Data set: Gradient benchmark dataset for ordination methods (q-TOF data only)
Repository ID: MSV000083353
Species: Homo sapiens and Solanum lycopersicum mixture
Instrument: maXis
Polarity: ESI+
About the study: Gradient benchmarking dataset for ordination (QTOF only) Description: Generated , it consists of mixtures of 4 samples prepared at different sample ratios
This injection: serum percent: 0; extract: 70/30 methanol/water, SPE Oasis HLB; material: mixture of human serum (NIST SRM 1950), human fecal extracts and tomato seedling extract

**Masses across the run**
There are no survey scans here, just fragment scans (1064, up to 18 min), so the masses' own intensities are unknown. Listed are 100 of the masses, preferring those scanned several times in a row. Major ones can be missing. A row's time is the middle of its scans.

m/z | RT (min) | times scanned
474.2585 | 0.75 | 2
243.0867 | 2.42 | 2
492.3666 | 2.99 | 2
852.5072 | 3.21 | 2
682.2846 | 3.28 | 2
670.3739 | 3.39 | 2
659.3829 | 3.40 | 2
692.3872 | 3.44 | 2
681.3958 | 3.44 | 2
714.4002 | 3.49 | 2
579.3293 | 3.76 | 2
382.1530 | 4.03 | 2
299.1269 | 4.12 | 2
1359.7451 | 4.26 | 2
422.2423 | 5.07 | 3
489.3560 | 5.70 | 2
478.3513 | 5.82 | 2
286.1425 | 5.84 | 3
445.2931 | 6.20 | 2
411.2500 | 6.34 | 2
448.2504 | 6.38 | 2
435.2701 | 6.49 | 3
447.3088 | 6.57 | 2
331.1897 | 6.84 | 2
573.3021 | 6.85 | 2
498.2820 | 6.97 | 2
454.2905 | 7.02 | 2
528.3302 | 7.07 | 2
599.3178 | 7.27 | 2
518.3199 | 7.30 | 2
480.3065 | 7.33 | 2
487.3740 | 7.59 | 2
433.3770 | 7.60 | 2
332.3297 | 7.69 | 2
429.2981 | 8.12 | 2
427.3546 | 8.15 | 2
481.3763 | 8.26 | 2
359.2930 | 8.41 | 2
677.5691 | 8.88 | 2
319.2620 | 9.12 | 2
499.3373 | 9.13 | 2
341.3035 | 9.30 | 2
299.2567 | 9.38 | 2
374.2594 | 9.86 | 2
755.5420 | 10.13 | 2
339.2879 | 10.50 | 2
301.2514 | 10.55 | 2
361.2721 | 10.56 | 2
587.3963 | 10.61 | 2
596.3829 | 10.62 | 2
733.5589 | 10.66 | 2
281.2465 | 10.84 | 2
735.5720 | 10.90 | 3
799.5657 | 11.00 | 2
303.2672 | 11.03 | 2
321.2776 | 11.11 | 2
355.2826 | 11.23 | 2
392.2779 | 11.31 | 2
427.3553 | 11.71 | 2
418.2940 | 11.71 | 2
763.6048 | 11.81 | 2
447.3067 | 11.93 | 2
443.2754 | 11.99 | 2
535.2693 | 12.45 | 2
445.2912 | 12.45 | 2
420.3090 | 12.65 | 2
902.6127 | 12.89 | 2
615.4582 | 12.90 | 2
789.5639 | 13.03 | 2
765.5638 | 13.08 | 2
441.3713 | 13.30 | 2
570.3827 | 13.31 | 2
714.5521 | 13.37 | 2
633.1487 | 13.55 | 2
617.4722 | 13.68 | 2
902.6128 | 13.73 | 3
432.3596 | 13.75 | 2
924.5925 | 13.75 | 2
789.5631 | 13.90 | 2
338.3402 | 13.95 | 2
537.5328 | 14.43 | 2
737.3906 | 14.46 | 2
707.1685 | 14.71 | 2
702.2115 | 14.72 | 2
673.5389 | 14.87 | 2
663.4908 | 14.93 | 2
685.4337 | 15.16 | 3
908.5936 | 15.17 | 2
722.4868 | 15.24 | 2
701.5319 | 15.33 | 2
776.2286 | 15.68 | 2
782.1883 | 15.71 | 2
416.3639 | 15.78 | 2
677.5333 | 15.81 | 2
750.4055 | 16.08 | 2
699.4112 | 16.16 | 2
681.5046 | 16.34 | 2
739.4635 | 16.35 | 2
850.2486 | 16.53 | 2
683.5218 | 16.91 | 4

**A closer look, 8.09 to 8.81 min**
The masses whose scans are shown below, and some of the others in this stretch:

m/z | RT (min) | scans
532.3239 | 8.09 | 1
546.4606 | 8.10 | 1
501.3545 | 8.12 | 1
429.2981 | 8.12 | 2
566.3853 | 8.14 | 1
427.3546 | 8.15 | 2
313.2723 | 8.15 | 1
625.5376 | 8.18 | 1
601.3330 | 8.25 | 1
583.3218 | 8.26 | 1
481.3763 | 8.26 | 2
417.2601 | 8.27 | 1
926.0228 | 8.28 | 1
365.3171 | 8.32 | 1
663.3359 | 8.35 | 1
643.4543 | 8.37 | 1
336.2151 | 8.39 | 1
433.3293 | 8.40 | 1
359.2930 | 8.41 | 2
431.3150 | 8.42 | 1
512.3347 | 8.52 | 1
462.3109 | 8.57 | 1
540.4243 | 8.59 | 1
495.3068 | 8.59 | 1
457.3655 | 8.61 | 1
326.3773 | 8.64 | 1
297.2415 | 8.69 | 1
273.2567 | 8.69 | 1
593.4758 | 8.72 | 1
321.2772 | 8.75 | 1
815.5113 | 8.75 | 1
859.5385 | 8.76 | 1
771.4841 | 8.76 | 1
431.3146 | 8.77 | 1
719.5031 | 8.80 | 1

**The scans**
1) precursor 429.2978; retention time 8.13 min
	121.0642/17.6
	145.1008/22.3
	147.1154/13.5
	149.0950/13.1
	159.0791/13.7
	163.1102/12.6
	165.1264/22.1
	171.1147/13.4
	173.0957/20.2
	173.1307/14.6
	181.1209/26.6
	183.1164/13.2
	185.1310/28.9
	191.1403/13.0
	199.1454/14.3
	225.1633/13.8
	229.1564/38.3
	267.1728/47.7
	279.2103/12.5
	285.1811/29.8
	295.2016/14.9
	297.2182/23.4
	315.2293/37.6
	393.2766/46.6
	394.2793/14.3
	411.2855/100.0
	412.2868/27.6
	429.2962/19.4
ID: C27H41O4+; most likely C27H40O4 as [M+H]+. No structure assigned.
Fragment ions: 429.2962 C27H41O4+ precursor; 393.2766 C27H37O2+ loss of 2 H2O; 315.2293 C21H31O2+; 279.2103 C21H27+; 267.1728 C19H23O+; 225.1633 C17H21+; 185.1310 C14H17+; 183.1164 C14H15+; 181.1209 C11H17O2+; 173.0957 C12H13O+; 165.1264 C11H17O+; 163.1102 C11H15O+; 159.0791 C11H11O+; 149.0950 C10H13O+; 147.1154 C11H15+; 145.1008 C11H13+; 121.0642 C8H9O+

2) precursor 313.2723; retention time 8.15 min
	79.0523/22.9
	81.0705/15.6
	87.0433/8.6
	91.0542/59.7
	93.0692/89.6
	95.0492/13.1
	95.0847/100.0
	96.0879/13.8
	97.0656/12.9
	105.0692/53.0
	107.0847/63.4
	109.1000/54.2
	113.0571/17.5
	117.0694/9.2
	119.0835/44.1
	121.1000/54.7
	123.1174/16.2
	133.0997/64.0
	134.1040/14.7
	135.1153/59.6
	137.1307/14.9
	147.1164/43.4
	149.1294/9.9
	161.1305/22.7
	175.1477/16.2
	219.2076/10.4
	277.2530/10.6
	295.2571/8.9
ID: C19H37O3+; most likely C19H36O3 as [M+H]+. No structure assigned.
Fragment ions: 147.1164 C11H15+; 135.1153 C10H15+; 133.0997 C10H13+; 121.1000 C9H13+; 117.0694 C9H9+; 109.1000 C8H13+; 107.0847 C8H11+; 105.0692 C8H9+; 95.0847 C7H11+; 95.0492 C6H7O+; 93.0692 C7H9+; 91.0542 C7H7+; 87.0433 C4H7O2+; 81.0705 C6H9+

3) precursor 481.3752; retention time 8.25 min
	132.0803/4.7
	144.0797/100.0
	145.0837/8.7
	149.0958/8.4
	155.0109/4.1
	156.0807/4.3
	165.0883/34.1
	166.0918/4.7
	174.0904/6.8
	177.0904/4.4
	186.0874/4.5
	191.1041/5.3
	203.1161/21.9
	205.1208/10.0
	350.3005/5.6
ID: C31H49N2O2+; most likely C31H48N2O2 as [M+H]+. No structure assigned.
Fragment ions: 205.1208 C13H17O2+; 203.1161 C12H15N2O+; 177.0904 C11H13O2+; 174.0904 C11H12NO+; 156.0807 C11H10N+; 149.0958 C10H13O+; 144.0797 C10H10N+; 132.0803 C9H10N+

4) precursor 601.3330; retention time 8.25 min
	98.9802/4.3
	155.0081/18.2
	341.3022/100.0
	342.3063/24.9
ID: Likely the lipid LPI 18:0 (C27H53O12P, [M+H]+). A better scan would help confirm this.
Fragment ions: 341.3022 C21H41O3+

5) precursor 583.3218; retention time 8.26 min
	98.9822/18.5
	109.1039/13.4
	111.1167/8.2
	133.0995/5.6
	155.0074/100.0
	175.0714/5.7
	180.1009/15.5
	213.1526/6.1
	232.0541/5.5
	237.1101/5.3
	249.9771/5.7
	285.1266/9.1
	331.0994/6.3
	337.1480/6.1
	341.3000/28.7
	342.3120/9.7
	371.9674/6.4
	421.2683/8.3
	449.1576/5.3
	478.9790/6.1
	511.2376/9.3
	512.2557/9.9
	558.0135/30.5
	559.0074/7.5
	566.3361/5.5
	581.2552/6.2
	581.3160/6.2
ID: Best ion formula, uncertain: C27H52O11P+. A better scan would help confirm this. Some main peaks are unassigned, so the spectrum may be mixed.

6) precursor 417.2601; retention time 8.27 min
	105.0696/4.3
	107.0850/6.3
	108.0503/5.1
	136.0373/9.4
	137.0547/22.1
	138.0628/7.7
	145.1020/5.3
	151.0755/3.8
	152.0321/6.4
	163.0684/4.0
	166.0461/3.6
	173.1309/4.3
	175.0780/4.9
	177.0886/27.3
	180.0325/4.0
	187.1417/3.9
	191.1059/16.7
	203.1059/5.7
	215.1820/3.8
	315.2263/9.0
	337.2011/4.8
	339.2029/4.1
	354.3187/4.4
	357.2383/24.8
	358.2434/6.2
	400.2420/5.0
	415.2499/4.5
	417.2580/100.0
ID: Best ion formula, uncertain: C23H38NaO5+.

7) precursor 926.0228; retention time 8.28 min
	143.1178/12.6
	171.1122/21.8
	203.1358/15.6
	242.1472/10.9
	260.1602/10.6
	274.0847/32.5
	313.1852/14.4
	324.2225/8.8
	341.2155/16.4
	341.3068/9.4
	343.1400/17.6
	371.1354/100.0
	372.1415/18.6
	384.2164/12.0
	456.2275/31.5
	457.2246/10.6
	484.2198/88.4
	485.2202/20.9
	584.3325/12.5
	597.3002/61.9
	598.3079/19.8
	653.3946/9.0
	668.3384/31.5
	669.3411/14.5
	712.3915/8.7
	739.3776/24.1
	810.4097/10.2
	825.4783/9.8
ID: By mass alone: 171.1122 C8H15N2O2+, 143.1178 C7H15N2O+.

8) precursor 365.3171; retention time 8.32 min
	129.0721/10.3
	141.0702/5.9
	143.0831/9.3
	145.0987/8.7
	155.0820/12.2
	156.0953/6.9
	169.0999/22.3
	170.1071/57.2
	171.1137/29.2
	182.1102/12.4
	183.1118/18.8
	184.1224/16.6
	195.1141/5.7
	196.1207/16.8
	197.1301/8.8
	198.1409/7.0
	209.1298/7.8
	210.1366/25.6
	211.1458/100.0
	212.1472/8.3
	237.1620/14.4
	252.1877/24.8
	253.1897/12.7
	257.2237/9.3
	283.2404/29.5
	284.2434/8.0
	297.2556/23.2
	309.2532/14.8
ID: Losses from the precursor: C5H8 to 297.2556. By mass alone: 169.0999 C13H13+.

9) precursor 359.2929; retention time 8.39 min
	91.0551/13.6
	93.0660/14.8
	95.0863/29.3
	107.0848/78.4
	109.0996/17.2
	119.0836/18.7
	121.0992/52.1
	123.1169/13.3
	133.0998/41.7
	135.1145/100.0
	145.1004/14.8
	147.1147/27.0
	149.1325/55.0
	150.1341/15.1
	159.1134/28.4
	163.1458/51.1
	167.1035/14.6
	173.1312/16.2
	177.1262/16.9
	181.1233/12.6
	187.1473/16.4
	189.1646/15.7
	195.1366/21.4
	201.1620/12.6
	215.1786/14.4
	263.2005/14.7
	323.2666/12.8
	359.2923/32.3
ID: Ion formula C24H39O2+; adduct and structure open. A better scan would help confirm this.

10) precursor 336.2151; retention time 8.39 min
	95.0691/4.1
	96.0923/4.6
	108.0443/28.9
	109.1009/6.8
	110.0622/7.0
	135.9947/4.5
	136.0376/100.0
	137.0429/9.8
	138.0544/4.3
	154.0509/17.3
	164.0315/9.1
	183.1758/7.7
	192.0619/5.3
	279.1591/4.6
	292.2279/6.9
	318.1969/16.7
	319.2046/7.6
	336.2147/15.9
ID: Best ion formula, uncertain: C19H30NO4+. A better scan would help confirm this. Some main peaks are unassigned, so the spectrum may be mixed.

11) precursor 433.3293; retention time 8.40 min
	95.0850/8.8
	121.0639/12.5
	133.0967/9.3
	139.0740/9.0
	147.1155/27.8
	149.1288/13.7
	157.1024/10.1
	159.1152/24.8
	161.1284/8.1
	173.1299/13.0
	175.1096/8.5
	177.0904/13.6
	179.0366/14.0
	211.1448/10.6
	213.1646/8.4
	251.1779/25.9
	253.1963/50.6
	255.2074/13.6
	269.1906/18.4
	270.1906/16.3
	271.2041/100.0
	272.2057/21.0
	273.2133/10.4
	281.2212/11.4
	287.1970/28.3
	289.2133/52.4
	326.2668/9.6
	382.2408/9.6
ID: Ion formula C27H45O4+; adduct and structure open. Some main peaks are unassigned, so the spectrum may be mixed.

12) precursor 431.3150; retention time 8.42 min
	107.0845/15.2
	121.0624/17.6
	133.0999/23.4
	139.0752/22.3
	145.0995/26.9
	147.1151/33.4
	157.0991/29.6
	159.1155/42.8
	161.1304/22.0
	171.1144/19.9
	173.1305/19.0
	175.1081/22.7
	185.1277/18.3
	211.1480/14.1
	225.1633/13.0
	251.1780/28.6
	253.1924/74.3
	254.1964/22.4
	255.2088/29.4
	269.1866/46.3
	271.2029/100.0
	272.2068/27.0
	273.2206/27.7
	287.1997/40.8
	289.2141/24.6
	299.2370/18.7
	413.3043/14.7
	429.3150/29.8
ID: Ion formula C27H43O4+; adduct and structure open. Some main peaks are unassigned, so the spectrum may be mixed.

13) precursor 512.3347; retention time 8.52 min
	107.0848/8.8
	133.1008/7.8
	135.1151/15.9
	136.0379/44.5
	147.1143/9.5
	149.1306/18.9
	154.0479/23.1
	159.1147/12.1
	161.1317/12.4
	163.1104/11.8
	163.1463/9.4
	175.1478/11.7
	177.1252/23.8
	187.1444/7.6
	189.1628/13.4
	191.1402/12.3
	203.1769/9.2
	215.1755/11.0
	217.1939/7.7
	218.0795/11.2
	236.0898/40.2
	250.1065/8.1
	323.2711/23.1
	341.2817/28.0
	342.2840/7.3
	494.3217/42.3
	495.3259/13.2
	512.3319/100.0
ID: Best ion formula, uncertain: C31H46NO5+. A better scan would help confirm this.

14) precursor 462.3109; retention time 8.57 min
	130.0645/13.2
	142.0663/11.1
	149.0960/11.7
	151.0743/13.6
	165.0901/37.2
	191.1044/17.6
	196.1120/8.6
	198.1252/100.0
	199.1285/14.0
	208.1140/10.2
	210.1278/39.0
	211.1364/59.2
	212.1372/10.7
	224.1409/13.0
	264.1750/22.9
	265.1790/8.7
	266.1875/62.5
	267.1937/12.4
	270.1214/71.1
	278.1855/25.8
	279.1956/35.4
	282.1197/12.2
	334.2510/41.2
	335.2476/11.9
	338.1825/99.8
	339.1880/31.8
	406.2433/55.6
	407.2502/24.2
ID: By mass alone: 149.0960 C10H13O+, 130.0645 C9H8N+.

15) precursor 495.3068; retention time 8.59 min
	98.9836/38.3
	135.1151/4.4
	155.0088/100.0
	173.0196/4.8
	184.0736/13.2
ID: C24H48O8P+; most likely C24H47O8P as [M+H]+. No structure assigned. Class: Glycerophospholipids. A better scan would help confirm this.
Fragment ions: 173.0196 C3H10O6P+; 155.0088 C3H8O5P+; 98.9836 H4O4P+

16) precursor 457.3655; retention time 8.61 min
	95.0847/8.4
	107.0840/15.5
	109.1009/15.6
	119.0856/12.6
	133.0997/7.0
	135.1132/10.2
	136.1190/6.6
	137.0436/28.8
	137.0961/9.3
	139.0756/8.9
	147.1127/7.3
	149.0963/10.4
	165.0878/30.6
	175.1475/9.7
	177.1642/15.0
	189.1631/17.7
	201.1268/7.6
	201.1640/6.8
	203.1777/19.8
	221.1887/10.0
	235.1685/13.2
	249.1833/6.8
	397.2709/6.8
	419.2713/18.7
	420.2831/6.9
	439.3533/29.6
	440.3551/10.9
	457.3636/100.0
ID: Ion formula C30H49O3+; adduct and structure open.

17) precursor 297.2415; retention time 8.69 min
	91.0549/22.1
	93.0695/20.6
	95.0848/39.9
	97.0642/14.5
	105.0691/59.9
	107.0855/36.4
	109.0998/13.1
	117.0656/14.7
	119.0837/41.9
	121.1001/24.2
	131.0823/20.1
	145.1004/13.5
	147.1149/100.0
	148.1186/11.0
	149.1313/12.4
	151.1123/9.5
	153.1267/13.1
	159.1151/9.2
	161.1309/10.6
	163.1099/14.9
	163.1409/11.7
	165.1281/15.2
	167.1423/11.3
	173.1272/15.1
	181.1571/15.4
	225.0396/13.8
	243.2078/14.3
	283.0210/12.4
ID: Best ion formula, uncertain: C18H33O3+. A better scan would help confirm this.

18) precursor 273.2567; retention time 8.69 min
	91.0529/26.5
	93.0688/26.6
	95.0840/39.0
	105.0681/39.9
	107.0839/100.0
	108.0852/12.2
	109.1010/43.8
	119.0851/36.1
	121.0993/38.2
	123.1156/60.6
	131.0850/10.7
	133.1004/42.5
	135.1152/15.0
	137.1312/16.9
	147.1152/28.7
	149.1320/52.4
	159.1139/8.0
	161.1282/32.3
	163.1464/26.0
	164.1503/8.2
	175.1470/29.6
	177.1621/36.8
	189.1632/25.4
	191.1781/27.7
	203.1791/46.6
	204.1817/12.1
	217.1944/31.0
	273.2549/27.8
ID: Ion formula C20H33+; adduct and structure open.
Fragment ions: 273.2549 C20H33+ precursor; 217.1944 C16H25+ loss of C4H8; 203.1791 C15H23+ loss of C5H10; 191.1781 C14H23+ loss of C6H10; 189.1632 C14H21+ loss of C6H12; 177.1621 C13H21+ loss of C7H12; 175.1470 C13H19+ loss of C7H14; 163.1464 C12H19+; 149.1320 C11H17+; 147.1152 C11H15+; 137.1312 C10H17+; 135.1152 C10H15+; 133.1004 C10H13+; 131.0850 C10H11+; 123.1156 C9H15+; 119.0851 C9H11+; 109.1010 C8H13+; 93.0688 C7H9+; 91.0529 C7H7+

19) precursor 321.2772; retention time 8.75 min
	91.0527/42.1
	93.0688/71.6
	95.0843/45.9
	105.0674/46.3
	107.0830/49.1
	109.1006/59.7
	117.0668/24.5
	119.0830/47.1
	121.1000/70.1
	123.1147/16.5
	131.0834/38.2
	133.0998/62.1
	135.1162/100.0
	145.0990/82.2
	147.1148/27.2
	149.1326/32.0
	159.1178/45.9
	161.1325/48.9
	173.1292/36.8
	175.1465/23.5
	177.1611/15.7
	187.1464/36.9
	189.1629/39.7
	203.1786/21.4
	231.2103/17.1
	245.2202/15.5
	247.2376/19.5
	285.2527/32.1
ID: Best ion formula, uncertain: C21H37O2+. This ion alone may not settle the call.

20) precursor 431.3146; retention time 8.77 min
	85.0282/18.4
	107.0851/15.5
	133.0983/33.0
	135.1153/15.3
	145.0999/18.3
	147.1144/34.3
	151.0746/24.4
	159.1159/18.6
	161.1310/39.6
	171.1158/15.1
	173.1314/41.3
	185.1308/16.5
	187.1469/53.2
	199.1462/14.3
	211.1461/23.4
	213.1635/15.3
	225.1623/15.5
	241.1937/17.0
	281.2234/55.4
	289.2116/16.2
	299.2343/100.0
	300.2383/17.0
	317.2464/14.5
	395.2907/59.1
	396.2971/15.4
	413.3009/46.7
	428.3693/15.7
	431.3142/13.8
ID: [M+H]+ of C27H42O4; probably Hecogenin, CC1CCC2(OC1)OC1CC3C4CCC5CC(O)CCC5(C)C4CC(=O)C3(C)C1C2C or a near isomer.
Fragment ions: 431.3142 C27H43O4+ precursor; 317.2464 C21H33O2+; 299.2343 C21H31O+; 241.1937 C18H25+; 225.1623 C17H21+; 213.1635 C16H21+; 199.1462 C15H19+; 187.1469 C14H19+; 185.1308 C14H17+; 173.1314 C13H17+; 171.1158 C13H15+; 161.1310 C12H17+; 159.1159 C12H15+; 151.0746 C9H11O2+; 145.0999 C11H13+; 135.1153 C10H15+; 107.0851 C8H11+; 85.0282 C4H5O2+
Structure candidates for C27H42O4 [M+H]+, most likely first: Hecogenin, CC1CCC2(OC1)OC1CC3C4CCC5CC(O)CCC5(C)C4CC(=O)C3(C)C1C2C (0.32); CC1CCC2(OC1)OC1C(O)C3C4CCC5CCCCC5(C)C4CC(=O)C3(C)C1C2C (0.06); CC1CCC2(OC1)OC1CC3C4CCC5CCCC(O)C5(C)C4CC(=O)C3(C)C1C2C (0.04); CC1=C(CCC(C)CO)OC2CC3C4CCC5CC(O)CCC5(C)C4CC(=O)C3(C)C12 (0.04); none of these (0.54)

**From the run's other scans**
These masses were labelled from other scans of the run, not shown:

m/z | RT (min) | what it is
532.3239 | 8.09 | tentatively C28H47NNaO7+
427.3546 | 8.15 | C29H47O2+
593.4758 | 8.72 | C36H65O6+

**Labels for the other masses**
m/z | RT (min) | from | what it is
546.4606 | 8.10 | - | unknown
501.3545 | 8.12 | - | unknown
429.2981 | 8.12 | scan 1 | probably C27H40O4 [M+H]+
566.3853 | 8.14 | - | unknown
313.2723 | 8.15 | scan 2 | probably C19H36O3 [M+H]+
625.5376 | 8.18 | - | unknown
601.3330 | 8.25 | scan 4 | likely LPI 18:0, C27H53O12P [M+H]+
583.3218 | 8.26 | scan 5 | tentatively C27H52O11P+ (the spectrum may be mixed)
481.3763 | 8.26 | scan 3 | probably C31H48N2O2 [M+H]+
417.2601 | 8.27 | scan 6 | tentatively C23H38NaO5+
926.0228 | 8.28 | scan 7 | unknown
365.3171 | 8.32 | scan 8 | unknown
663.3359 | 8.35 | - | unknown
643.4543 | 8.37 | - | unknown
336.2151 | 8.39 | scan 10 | tentatively C19H30NO4+ (the spectrum may be mixed)
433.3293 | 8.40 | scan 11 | probably C27H45O4+ (the spectrum may be mixed)
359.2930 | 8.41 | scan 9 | probably C24H39O2+
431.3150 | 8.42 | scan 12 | probably C27H43O4+ (the spectrum may be mixed)
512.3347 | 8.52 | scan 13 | tentatively C31H46NO5+
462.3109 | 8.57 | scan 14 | unknown
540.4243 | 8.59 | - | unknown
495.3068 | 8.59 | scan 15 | probably C24H47O8P [M+H]+
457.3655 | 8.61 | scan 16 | probably C30H49O3+
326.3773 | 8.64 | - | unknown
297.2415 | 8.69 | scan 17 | tentatively C18H33O3+
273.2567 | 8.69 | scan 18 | C20H33+
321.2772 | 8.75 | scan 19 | tentatively C21H37O2+
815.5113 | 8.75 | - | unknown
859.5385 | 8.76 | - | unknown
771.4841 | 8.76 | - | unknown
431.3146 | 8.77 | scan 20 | likely Hecogenin or an isomer, C27H42O4 [M+H]+
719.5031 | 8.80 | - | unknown